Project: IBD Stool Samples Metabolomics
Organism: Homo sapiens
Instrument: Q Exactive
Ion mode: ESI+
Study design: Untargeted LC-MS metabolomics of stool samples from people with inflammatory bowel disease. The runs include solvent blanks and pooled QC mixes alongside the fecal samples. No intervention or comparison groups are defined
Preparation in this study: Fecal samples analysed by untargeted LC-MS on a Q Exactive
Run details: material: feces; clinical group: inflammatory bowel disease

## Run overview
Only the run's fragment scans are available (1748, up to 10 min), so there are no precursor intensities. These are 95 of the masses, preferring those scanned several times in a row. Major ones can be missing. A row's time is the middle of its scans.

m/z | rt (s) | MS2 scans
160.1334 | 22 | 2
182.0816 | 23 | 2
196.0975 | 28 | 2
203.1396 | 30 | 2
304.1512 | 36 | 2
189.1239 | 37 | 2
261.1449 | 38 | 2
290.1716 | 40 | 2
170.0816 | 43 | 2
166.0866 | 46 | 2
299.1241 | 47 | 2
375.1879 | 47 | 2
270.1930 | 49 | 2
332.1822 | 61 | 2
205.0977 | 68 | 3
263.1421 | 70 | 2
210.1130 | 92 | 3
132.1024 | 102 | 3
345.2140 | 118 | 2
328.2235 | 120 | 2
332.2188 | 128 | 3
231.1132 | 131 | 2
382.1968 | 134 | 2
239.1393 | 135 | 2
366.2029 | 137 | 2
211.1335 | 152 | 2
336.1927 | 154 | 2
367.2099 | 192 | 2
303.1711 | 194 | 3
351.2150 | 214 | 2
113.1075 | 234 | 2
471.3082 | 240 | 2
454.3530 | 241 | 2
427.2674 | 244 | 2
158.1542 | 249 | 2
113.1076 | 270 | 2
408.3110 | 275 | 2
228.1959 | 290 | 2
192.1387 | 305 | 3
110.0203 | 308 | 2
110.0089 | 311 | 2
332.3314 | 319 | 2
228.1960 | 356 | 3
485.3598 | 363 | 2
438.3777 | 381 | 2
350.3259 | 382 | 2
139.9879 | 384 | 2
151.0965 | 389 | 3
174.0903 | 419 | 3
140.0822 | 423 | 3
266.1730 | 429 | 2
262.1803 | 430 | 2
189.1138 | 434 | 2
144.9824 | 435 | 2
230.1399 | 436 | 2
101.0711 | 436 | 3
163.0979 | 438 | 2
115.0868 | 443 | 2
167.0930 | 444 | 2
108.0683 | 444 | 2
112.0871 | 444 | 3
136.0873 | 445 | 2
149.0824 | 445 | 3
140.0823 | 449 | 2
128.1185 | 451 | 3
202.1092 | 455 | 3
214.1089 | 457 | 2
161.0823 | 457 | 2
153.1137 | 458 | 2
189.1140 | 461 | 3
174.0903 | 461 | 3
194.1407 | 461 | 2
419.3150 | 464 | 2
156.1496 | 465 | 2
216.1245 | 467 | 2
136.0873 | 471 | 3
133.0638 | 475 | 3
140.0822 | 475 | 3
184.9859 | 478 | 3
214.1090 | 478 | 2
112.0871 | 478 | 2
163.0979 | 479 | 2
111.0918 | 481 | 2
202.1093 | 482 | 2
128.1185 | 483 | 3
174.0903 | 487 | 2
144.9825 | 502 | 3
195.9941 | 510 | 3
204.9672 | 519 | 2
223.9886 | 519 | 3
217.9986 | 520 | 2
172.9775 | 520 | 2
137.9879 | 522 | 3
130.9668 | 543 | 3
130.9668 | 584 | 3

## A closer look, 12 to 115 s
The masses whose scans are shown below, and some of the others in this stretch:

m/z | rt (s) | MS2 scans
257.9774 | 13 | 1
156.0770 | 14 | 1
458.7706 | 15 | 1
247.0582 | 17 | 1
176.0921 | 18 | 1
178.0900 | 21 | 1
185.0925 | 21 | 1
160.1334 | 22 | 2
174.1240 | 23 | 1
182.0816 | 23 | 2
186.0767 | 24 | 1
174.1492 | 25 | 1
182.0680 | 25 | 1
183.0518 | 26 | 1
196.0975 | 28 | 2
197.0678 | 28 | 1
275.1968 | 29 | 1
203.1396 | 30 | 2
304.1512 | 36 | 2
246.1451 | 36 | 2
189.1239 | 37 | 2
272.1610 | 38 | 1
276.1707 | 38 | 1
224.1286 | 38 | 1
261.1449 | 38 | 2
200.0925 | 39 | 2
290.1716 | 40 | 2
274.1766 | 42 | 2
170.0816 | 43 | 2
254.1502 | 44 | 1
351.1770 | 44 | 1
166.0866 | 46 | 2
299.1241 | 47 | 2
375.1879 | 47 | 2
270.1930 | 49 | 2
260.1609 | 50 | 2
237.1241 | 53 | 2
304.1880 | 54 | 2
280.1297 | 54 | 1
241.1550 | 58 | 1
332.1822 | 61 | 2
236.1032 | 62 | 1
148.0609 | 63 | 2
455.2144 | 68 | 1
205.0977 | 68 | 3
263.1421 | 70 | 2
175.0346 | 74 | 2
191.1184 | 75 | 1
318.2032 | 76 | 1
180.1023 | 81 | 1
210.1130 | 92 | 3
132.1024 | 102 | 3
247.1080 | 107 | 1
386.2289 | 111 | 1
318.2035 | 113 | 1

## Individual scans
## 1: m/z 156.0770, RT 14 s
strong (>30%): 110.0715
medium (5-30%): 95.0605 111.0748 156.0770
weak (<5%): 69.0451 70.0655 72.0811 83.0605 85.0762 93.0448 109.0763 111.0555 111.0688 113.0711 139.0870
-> Ion formula C6H10N3O2+; adduct and structure open. Estimated probability 1.00. Class: Carboxylic acids and derivatives.
Peak formulas, by exact mass:
156.0770 C6H10N3O2+ precursor
110.0715 C5H8N3+ loss of CH2O2
95.0605 C5H7N2+ loss of CH3NO2

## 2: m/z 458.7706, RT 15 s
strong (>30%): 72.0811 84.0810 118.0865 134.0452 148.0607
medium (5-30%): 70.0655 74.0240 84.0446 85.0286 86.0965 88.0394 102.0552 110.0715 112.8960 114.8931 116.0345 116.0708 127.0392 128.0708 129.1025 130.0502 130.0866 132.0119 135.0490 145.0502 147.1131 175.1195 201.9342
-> By mass alone: 148.0607 C5H10NO4+, 147.1131 C6H15N2O2+, 145.0502 C6H9O4+, 130.0866 C6H12NO2+, 130.0502 C5H8NO3+, 129.1025 C6H13N2O+, 128.0708 C6H10NO2+, 127.0392 C6H7O3+, 118.0865 C5H12NO2+, 116.0708 C5H10NO2+, 116.0345 C4H6NO3+, 110.0715 C5H8N3+, 102.0552 C4H8NO2+, 88.0394 C3H6NO2+, 86.0965 C5H12N+, 85.0286 C4H5O2+, 84.0810 C5H10N+, 84.0446 C4H6NO+, 74.0240 C2H4NO2+, 72.0811 C4H10N+, 70.0655 C4H8N+. Commonly read as 84.0810 (lysine or pipecolate immonium), 84.0446 (glutamate or glutamine fragment), 70.0655 (proline immonium), though other structures fit. No formula scored well. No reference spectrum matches.

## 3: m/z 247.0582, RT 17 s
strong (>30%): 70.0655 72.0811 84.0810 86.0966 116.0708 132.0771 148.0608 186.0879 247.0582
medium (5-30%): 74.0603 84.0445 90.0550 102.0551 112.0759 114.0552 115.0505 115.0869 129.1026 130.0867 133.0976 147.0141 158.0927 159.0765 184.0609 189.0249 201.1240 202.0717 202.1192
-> By mass alone: 159.0765 C6H11N2O3+, 158.0927 C6H12N3O2+, 148.0608 C5H10NO4+, 130.0867 C6H12NO2+, 116.0708 C5H10NO2+, 115.0869 C5H11N2O+, 115.0505 C4H7N2O2+, 114.0552 C5H8NO2+, 112.0759 C6H10NO+, 102.0551 C4H8NO2+, 90.0550 C3H8NO2+, 86.0966 C5H12N+, 84.0810 C5H10N+, 84.0445 C4H6NO+, 74.0603 C3H8NO+, 72.0811 C4H10N+, 70.0655 C4H8N+. Commonly read as 86.0966 (leucine or isoleucine immonium), 84.0810 (lysine or pipecolate immonium), 84.0445 (glutamate or glutamine fragment), though other structures fit. No formula scored well. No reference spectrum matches.

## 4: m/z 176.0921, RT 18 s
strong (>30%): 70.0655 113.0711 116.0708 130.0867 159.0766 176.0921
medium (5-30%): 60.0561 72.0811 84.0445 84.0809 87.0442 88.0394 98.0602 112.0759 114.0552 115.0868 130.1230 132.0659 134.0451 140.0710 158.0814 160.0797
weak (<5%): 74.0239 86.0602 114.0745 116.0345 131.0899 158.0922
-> Ion C7H14NO4+, likely [M+H]+ of C7H13NO4; structure open. Estimated probability 0.96.
Chance of each structure for C7H13NO4 [M+H]+:
CC(CC(=O)O)NC(C)C(=O)O: 0.24
Spermidic acid, O=C(O)CCCNCCC(=O)O: 0.11
something else: 0.65
Peak formulas, by exact mass:
176.0921 C7H14NO4+ precursor
158.0814 C7H12NO3+ loss of H2O
140.0710 C7H10NO2+ loss of 2 H2O
134.0451 C4H8NO4+ loss of C3H6
132.0659 C5H10NO3+ loss of C2H4O
130.0867 C6H12NO2+ loss of CH2O2
116.0708 C5H10NO2+ loss of C2H4O2
116.0345 C4H6NO3+ loss of C3H8O
114.0552 C5H8NO2+ loss of C2H6O2
112.0759 C6H10NO+ loss of CH2O2 + H2O
98.0602 C5H8NO+ loss of C2H6O3
88.0394 C3H6NO2+ loss of C4H8O2
87.0442 C4H7O2+ loss of C3H7NO2
86.0602 C4H8NO+ loss of C3H6O3
84.0809 C5H10N+ loss of C2H4O4
84.0445 C4H6NO+ loss of C3H8O3
74.0239 C2H4NO2+
72.0811 C4H10N+
70.0655 C4H8N+

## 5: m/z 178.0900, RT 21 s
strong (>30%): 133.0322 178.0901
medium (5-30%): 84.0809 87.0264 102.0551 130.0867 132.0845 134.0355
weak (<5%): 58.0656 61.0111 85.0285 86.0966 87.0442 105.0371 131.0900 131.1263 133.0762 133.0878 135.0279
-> Ion formula C7H16NO2S+; adduct and structure open. Estimated probability 1.00. Class: Carboxylic acids and derivatives.
Peak formulas, by exact mass:
178.0901 C7H16NO2S+ precursor
133.0322 C5H9O2S+ loss of C2H7N
132.0845 C6H14NS+ loss of CH2O2
130.0867 C6H12NO2+ loss of CH4S
102.0551 C4H8NO2+ loss of C3H8S
87.0264 C4H7S+ loss of C3H9NO2
84.0809 C5H10N+ loss of C2H6O2S
61.0111 C2H5S+
58.0656 C3H8N+

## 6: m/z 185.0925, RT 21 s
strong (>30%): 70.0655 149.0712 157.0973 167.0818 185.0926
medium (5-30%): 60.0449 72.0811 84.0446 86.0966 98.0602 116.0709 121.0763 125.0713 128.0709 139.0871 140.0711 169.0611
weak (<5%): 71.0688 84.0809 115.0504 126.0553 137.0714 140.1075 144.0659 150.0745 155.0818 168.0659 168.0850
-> Ion formula C8H13N2O3+; adduct and structure open. Estimated probability 1.00.
Peak formulas, by exact mass:
185.0926 C8H13N2O3+ precursor
169.0611 C7H9N2O3+ loss of CH4
168.0659 C8H10NO3+ loss of NH3
167.0818 C8H11N2O2+ loss of H2O
157.0973 C7H13N2O2+ loss of CO
149.0712 C8H9N2O+ loss of 2 H2O
140.0711 C7H10NO2+ loss of CH3NO
139.0871 C7H11N2O+ loss of CH2O2
137.0714 C7H9N2O+ loss of CH4O2
128.0709 C6H10NO2+ loss of C2H3NO
126.0553 C6H8NO2+ loss of C2H5NO
125.0713 C6H9N2O+ loss of C2H4O2
121.0763 C7H9N2+ loss of CH2O2 + H2O
116.0709 C5H10NO2+ loss of C3H3NO
115.0504 C4H7N2O2+ loss of C4H6O
98.0602 C5H8NO+ loss of C3H5NO2
86.0966 C5H12N+ loss of C3HNO3
84.0446 C4H6NO+
72.0811 C4H10N+
70.0655 C4H8N+
60.0449 C2H6NO+

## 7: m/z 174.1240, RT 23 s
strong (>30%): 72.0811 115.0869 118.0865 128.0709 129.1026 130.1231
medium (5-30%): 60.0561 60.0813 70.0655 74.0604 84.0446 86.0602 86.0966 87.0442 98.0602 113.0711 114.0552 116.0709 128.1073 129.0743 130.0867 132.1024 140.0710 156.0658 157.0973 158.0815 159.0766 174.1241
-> Ion C7H16N3O2+, likely [M+H]+ of C7H15N3O2; structure open. Estimated probability 0.77. Class: Carboxylic acids and derivatives.
Chance of each structure for C7H15N3O2 [M+H]+:
CN=C(N)NC(C(=O)O)C(C)C (in silico): 0.05
CN=C(NC)NCCCC(=O)O (in silico): 0.04
NIO, CC(=N)NCCCC(N)C(=O)O: 0.04
something else: 0.87
Peak formulas, by exact mass:
174.1241 C7H16N3O2+ precursor
157.0973 C7H13N2O2+ loss of NH3
132.1024 C6H14NO2+ loss of CH2N2
130.0867 C6H12NO2+ loss of CH4N2
129.1026 C6H13N2O+ loss of CH3NO
128.0709 C6H10NO2+ loss of CH6N2
118.0865 C5H12NO2+ loss of C2H4N2
116.0709 C5H10NO2+ loss of C2H6N2
115.0869 C5H11N2O+ loss of C2H5NO
114.0552 C5H8NO2+ loss of C2H8N2
113.0711 C5H9N2O+ loss of C2H7NO
98.0602 C5H8NO+ loss of C2H8N2O
87.0442 C4H7O2+ loss of C3H9N3
86.0966 C5H12N+ loss of C2H4N2O2
86.0602 C4H8NO+ loss of C3H8N2O
84.0446 C4H6NO+ loss of C3H10N2O
74.0604 C3H8NO+
72.0811 C4H10N+
70.0655 C4H8N+
60.0813 C3H10N+

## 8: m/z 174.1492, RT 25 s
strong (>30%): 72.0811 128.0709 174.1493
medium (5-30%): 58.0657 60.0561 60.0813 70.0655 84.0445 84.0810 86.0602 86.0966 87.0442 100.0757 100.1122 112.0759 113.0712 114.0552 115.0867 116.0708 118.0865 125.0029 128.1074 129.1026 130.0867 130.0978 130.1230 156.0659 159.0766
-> Ion formula C9H20NO2+; adduct and structure open. Estimated probability 0.95.
Peak formulas, by exact mass:
174.1493 C9H20NO2+ precursor
130.1230 C7H16NO+ loss of C2H4O
130.0867 C6H12NO2+ loss of C3H8
128.1074 C7H14NO+ loss of C2H6O
118.0865 C5H12NO2+ loss of C4H8
116.0708 C5H10NO2+ loss of C4H10
112.0759 C6H10NO+
100.1122 C6H14N+ loss of C3H6O2
100.0757 C5H10NO+ loss of C4H10O
87.0442 C4H7O2+ loss of C5H13N
86.0966 C5H12N+ loss of C4H8O2
86.0602 C4H8NO+ loss of C5H12O
84.0810 C5H10N+ loss of C4H10O2
84.0445 C4H6NO+
72.0811 C4H10N+
70.0655 C4H8N+
60.0813 C3H10N+
58.0657 C3H8N+

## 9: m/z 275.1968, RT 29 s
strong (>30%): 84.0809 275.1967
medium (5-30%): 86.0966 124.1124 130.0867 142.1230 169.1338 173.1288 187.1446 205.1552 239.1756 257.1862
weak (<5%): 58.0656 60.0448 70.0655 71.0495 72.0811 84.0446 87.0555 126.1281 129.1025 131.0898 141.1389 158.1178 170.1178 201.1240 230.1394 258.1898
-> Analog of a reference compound (CC(=O)NC(CCCCNC(C)CO)C(=O)O); mass difference +28.0313, +C2H4. 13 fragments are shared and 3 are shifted. Formula C13H26N2O4, [M+H]+. Treat the relationship as a lead only.
Peak formulas, by exact mass:
275.1967 C13H27N2O4+ precursor
257.1862 C13H25N2O3+ loss of H2O
239.1756 C13H23N2O2+ loss of 2 H2O
205.1552 C9H21N2O3+ loss of C4H6O
187.1446 C9H19N2O2+ loss of C4H8O2
170.1178 C9H16NO2+
169.1338 C9H17N2O+
158.1178 C8H16NO2+
142.1230 C8H16NO+
141.1389 C8H17N2+
130.0867 C6H12NO2+
129.1025 C6H13N2O+
126.1281 C8H16N+
124.1124 C8H14N+
86.0966 C5H12N+
84.0809 C5H10N+

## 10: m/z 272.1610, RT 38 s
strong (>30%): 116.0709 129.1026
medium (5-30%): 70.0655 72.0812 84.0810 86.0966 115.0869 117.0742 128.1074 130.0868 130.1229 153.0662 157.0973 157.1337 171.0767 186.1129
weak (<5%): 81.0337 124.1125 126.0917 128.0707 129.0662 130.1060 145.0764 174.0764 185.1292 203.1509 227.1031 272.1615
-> Ion C12H22N3O4+, likely [M+H]+ of C12H21N3O4; structure open. Estimated probability 0.94.
Chance of each structure for C12H21N3O4 [M+H]+:
Val-Gly-Pro, CC(C)C(N)C(=O)NCC(=O)N1CCCC1C(=O)O: 0.08
Gly-Val-Pro, CC(C)C(NC(=O)CN)C(=O)N1CCCC1C(=O)O: 0.08
something else: 0.84
Peak formulas, by exact mass:
272.1615 C12H22N3O4+ precursor
227.1031 C10H15N2O4+ loss of C2H7N
186.1129 C9H16NO3+ loss of C3H6N2O
185.1292 C9H17N2O2+ loss of C3H5NO2
171.0767 C7H11N2O3+
157.1337 C8H17N2O+
157.0973 C7H13N2O2+
153.0662 C7H9N2O2+
145.0764 C9H9N2+
130.1229 C7H16NO+
130.0868 C6H12NO2+
129.1026 C6H13N2O+
128.1074 C7H14NO+
116.0709 C5H10NO2+
115.0869 C5H11N2O+
86.0966 C5H12N+
84.0810 C5H10N+
72.0812 C4H10N+
70.0655 C4H8N+

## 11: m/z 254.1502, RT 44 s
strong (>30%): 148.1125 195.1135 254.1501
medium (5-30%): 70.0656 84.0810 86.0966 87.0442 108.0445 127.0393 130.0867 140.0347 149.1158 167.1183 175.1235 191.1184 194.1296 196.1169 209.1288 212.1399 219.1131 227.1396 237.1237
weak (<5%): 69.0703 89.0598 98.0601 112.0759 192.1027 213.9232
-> Ion formula probably C12H20N3O3+. Estimated probability 0.72.
Peak formulas, by exact mass:
254.1501 C12H20N3O3+ precursor
237.1237 C12H17N2O3+ loss of NH3
227.1396 C11H19N2O3+ loss of HCN
219.1131 C12H15N2O2+ loss of H2O + NH3
212.1399 C10H18N3O2+ loss of C2H2O
209.1288 C11H17N2O2+ loss of CH3NO
195.1135 C10H15N2O2+ loss of C2H5NO
194.1296 C10H16N3O+ loss of C2H4O2
192.1027 C11H14NO2+ loss of CH6N2O
191.1184 C11H15N2O+ loss of CH5NO2
175.1235 C11H15N2+ loss of CH5NO3
167.1183 C9H15N2O+ loss of C3H5NO2
148.1125 C10H14N+
140.0347 C6H6NO3+
130.0867 C6H12NO2+
127.0393 C6H7O3+
112.0759 C6H10NO+
108.0445 C6H6NO+
98.0601 C5H8NO+
87.0442 C4H7O2+
86.0966 C5H12N+
84.0810 C5H10N+
70.0656 C4H8N+

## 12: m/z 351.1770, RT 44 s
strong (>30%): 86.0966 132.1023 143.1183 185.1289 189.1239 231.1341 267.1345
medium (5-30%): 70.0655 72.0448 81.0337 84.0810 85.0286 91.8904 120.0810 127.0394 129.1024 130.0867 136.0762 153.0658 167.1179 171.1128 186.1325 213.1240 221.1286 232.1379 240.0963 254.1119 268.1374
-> Ion C14H27N2O8+, likely [M+H]+ of C14H26N2O8; structure open. Estimated probability 0.97. Class: Carboxylic acids and derivatives.
Peak formulas, by exact mass:
267.1345 C13H19N2O4+
231.1341 C10H19N2O4+
221.1286 C12H17N2O2+
213.1240 C10H17N2O3+
189.1239 C8H17N2O3+
185.1289 C9H17N2O2+
171.1128 C8H15N2O2+
167.1179 C9H15N2O+
153.0658 C7H9N2O2+
143.1183 C7H15N2O+
136.0762 C8H10NO+
132.1023 C6H14NO2+
130.0867 C6H12NO2+
129.1024 C6H13N2O+
127.0394 C6H7O3+
120.0810 C8H10N+
86.0966 C5H12N+
85.0286 C4H5O2+
84.0810 C5H10N+
81.0337 C5H5O+
72.0448 C3H6NO+
70.0655 C4H8N+

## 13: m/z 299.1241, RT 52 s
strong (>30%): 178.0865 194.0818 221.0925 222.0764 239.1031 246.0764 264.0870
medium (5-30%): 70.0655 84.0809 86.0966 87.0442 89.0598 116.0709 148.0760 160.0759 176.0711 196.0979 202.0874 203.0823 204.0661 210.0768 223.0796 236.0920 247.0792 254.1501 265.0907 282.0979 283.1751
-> Ion formula probably C13H19N2O6+. Estimated probability 0.74.
Chance of each structure for C13H15NO6 [M+NH4]+:
O=C(O)CCc1cc(O)c2n(c1=O)C(C(=O)O)CCC2: 0.16
something else: 0.84
Peak formulas, by exact mass:
282.0979 C13H16NO6+ loss of NH3
264.0870 C13H14NO5+ loss of H2O + NH3
246.0764 C13H12NO4+ loss of 2 H2O + NH3
239.1031 C11H15N2O4+ loss of C2H4O2
236.0920 C12H14NO4+ loss of CH5NO2
222.0764 C11H12NO4+ loss of C2H7NO2
221.0925 C11H13N2O3+ loss of C2H6O3
210.0768 C10H12NO4+ loss of C3H7NO2
204.0661 C11H10NO3+
203.0823 C11H11N2O2+
202.0874 C12H12NO2+
196.0979 C10H14NO3+
194.0818 C10H12NO3+
178.0865 C10H12NO2+
176.0711 C10H10NO2+
160.0759 C10H10NO+
148.0760 C9H10NO+
116.0709 C5H10NO2+
89.0598 C4H9O2+
87.0442 C4H7O2+
86.0966 C5H12N+
84.0809 C5H10N+
70.0655 C4H8N+

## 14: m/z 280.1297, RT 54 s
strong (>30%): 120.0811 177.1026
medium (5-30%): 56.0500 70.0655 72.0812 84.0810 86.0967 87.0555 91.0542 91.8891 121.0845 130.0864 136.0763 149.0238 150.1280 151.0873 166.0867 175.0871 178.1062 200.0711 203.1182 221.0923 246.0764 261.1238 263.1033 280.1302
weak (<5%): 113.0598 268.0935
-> Ion C13H18N3O4+, likely [M+H]+ of C13H17N3O4; structure open. Estimated probability 0.96. Class: Carboxylic acids and derivatives.
Chance of each structure for C13H17N3O4 [M+H]+:
asparaginyl-phenylalanine, NC(=O)CC(N)C(=O)NC(Cc1ccccc1)C(=O)O: 0.12
Gly-Phe-Gly, NCC(=O)NC(Cc1ccccc1)C(=O)NCC(=O)O: 0.05
something else: 0.83
Peak formulas, by exact mass:
280.1302 C13H18N3O4+ precursor
263.1033 C13H15N2O4+ loss of NH3
221.0923 C11H13N2O3+ loss of C2H5NO
203.1182 C12H15N2O+ loss of CH3NO3
200.0711 C12H10NO2+
177.1026 C10H13N2O+
175.0871 C10H11N2O+
166.0867 C9H12NO2+
151.0873 C8H11N2O+
150.1280 C10H16N+
149.0238 C8H5O3+
136.0763 C8H10NO+
130.0864 C6H12NO2+
120.0811 C8H10N+
113.0598 C6H9O2+
91.0542 C7H7+
87.0555 C3H7N2O+
86.0967 C5H12N+
84.0810 C5H10N+
72.0812 C4H10N+
70.0655 C4H8N+
56.0500 C3H6N+

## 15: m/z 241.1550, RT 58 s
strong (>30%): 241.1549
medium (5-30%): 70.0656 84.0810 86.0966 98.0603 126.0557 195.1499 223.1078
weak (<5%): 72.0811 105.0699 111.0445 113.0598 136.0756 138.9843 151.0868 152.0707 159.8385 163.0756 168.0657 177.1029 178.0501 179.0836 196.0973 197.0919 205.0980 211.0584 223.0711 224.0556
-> Ion formula C12H21N2O3+; adduct and structure open. Estimated probability 0.91.
Peak formulas, by exact mass:
241.1549 C12H21N2O3+ precursor
197.0919 C9H13N2O3+ loss of C3H8
196.0973 C10H14NO3+ loss of C2H7N
195.1499 C11H19N2O+ loss of CH2O2
177.1029 C10H13N2O+
168.0657 C8H10NO3+ loss of C4H11N
163.0756 C10H11O2+
152.0707 C8H10NO2+ loss of C4H11NO
151.0868 C8H11N2O+ loss of C4H10O2
136.0756 C8H10NO+
126.0557 C6H8NO2+
113.0598 C6H9O2+
111.0445 C6H7O2+
105.0699 C8H9+
98.0603 C5H8NO+
86.0966 C5H12N+
84.0810 C5H10N+
72.0811 C4H10N+
70.0656 C4H8N+

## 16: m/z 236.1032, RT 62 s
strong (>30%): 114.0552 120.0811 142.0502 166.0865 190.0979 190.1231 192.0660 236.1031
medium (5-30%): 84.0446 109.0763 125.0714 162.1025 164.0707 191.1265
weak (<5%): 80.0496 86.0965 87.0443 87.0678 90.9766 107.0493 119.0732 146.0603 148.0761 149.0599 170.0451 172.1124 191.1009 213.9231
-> Ion formula C11H14N3O3+; adduct and structure open. Estimated probability 0.95.
Peak formulas, by exact mass:
236.1031 C11H14N3O3+ precursor
192.0660 C10H10NO3+ loss of CH4N2
190.0979 C10H12N3O+ loss of CH2O2
166.0865 C9H12NO2+ loss of C2H2N2O
164.0707 C9H10NO2+ loss of C2H4N2O
162.1025 C9H12N3+ loss of C2H2O3
149.0599 C9H9O2+ loss of C2H5N3O
148.0761 C9H10NO+ loss of C2H4N2O2
146.0603 C9H8NO+ loss of C2H6N2O2
142.0502 C6H8NO3+ loss of C5H6N2
125.0714 C6H9N2O+
120.0811 C8H10N+
114.0552 C5H8NO2+
109.0763 C6H9N2+
107.0493 C7H7O+
87.0443 C4H7O2+
84.0446 C4H6NO+
80.0496 C5H6N+

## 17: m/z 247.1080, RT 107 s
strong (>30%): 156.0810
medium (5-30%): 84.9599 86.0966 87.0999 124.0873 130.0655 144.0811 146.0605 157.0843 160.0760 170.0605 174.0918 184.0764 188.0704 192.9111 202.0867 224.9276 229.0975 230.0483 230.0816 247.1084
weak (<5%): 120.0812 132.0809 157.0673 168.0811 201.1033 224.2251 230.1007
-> Ion C13H15N2O3+, likely [M+H]+ of C13H14N2O3; structure open. Estimated probability 0.90.
Chance of each structure for C13H14N2O3 [M+H]+:
O=C(O)C1Cc2c([nH]c3ccccc23)C(CO)N1: 0.28
N-Acetyltryptophan, CC(=O)NC(Cc1c[nH]c2ccccc12)C(=O)O: 0.04
something else: 0.68
Peak formulas, by exact mass:
247.1084 C13H15N2O3+ precursor
230.0816 C13H12NO3+ loss of NH3
229.0975 C13H13N2O2+ loss of H2O
202.0867 C12H12NO2+ loss of CH3NO
201.1033 C12H13N2O+ loss of CH2O2
188.0704 C11H10NO2+ loss of C2H5NO
184.0764 C12H10NO+ loss of CH5NO2
174.0918 C11H12NO+ loss of C2H3NO2
170.0605 C11H8NO+ loss of C2H7NO2
160.0760 C10H10NO+ loss of C3H5NO2
156.0810 C11H10N+ loss of C2H5NO3
146.0605 C9H8NO+
144.0811 C10H10N+
132.0809 C9H10N+
130.0655 C9H8N+

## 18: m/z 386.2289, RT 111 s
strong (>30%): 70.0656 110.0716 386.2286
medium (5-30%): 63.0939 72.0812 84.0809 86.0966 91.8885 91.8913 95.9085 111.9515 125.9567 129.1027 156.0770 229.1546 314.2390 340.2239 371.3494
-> Ion formula probably C18H32N3O6+. Estimated probability 0.74.
Peak formulas, by exact mass:
386.2286 C18H32N3O6+ precursor
340.2239 C17H30N3O4+ loss of CH2O2
229.1546 C11H21N2O3+
156.0770 C6H10N3O2+
129.1027 C6H13N2O+
110.0716 C5H8N3+
86.0966 C5H12N+
84.0809 C5H10N+
72.0812 C4H10N+
70.0656 C4H8N+

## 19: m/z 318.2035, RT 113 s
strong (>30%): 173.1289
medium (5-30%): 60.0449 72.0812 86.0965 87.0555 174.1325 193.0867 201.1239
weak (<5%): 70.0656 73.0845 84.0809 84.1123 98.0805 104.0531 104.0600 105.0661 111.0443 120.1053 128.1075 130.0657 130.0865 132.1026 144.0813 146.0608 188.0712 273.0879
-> Ion C14H28N3O5+, likely [M+H]+ of C14H27N3O5; structure open. Estimated probability 0.98. Class: Carboxylic acids and derivatives.
Chance of each structure for C14H27N3O5 [M+H]+:
Ser-Ile-Val, CCC(C)C(NC(=O)C(N)CO)C(=O)NC(C(=O)O)C(C)C: 0.35
Ser-Leu-Val, CC(C)CC(NC(=O)C(N)CO)C(=O)NC(C(=O)O)C(C)C: 0.11
something else: 0.54
Peak formulas, by exact mass:
201.1239 C9H17N2O3+
193.0867 C11H13O3+
173.1289 C8H17N2O2+
111.0443 C6H7O2+
87.0555 C3H7N2O+
86.0965 C5H12N+
72.0812 C4H10N+
60.0449 C2H6NO+

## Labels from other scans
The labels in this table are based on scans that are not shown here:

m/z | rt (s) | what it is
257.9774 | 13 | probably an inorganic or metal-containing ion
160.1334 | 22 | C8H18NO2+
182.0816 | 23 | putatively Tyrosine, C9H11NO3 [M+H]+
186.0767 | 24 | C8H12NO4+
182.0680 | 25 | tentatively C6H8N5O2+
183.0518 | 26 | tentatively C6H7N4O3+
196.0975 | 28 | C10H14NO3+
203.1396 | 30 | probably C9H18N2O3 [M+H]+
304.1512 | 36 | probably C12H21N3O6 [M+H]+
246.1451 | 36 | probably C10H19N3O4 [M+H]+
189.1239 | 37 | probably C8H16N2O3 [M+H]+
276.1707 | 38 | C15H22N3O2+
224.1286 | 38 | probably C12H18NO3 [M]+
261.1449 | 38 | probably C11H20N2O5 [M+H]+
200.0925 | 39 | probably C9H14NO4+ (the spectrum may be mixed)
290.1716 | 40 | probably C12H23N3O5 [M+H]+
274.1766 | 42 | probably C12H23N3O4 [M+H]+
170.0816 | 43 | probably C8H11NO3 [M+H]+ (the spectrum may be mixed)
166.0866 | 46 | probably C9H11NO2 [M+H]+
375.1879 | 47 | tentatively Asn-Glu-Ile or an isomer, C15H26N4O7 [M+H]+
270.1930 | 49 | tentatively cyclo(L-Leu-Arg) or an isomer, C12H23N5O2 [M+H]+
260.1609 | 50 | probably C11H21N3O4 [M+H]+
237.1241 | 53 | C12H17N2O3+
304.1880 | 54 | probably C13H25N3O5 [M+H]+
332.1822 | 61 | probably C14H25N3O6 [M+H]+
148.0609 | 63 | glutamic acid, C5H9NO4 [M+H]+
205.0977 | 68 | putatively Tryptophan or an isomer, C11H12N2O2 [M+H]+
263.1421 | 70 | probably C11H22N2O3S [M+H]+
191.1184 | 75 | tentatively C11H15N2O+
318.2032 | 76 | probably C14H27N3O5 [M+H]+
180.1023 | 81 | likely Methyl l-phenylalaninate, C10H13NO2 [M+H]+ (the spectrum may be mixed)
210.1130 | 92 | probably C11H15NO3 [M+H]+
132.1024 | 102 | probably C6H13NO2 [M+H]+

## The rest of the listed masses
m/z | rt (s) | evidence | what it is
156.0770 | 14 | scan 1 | C6H10N3O2+
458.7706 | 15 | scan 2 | unassigned
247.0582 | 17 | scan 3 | unassigned
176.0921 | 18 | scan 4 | probably C7H13NO4 [M+H]+
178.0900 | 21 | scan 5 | C7H16NO2S+
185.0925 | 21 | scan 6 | C8H13N2O3+
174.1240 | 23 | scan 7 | probably C7H15N3O2 [M+H]+
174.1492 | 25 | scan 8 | C9H20NO2+
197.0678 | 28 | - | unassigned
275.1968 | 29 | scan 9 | probably C13H26N2O4 [M+H]+
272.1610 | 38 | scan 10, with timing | probably [M+H-H2O]+ of the molecule that gives 290.1716 (C12H23N3O5)
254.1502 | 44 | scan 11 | tentatively C12H20N3O3+
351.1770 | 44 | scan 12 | probably C14H26N2O8 [M+H]+
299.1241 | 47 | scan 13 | tentatively C13H19N2O6+
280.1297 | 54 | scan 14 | probably C13H17N3O4 [M+H]+
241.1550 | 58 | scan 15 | C12H21N2O3+
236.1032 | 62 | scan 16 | C11H14N3O3+
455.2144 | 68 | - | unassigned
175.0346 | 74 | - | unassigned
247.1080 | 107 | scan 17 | probably C13H14N2O3 [M+H]+
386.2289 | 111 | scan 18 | tentatively C18H32N3O6+
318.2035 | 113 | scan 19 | probably C14H27N3O5 [M+H]+

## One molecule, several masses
- At 40 s, 2 masses probably come from one molecule, C12H23N3O5: 290.1716 [M+H]+ and 272.1610 [M+H-H2O]+.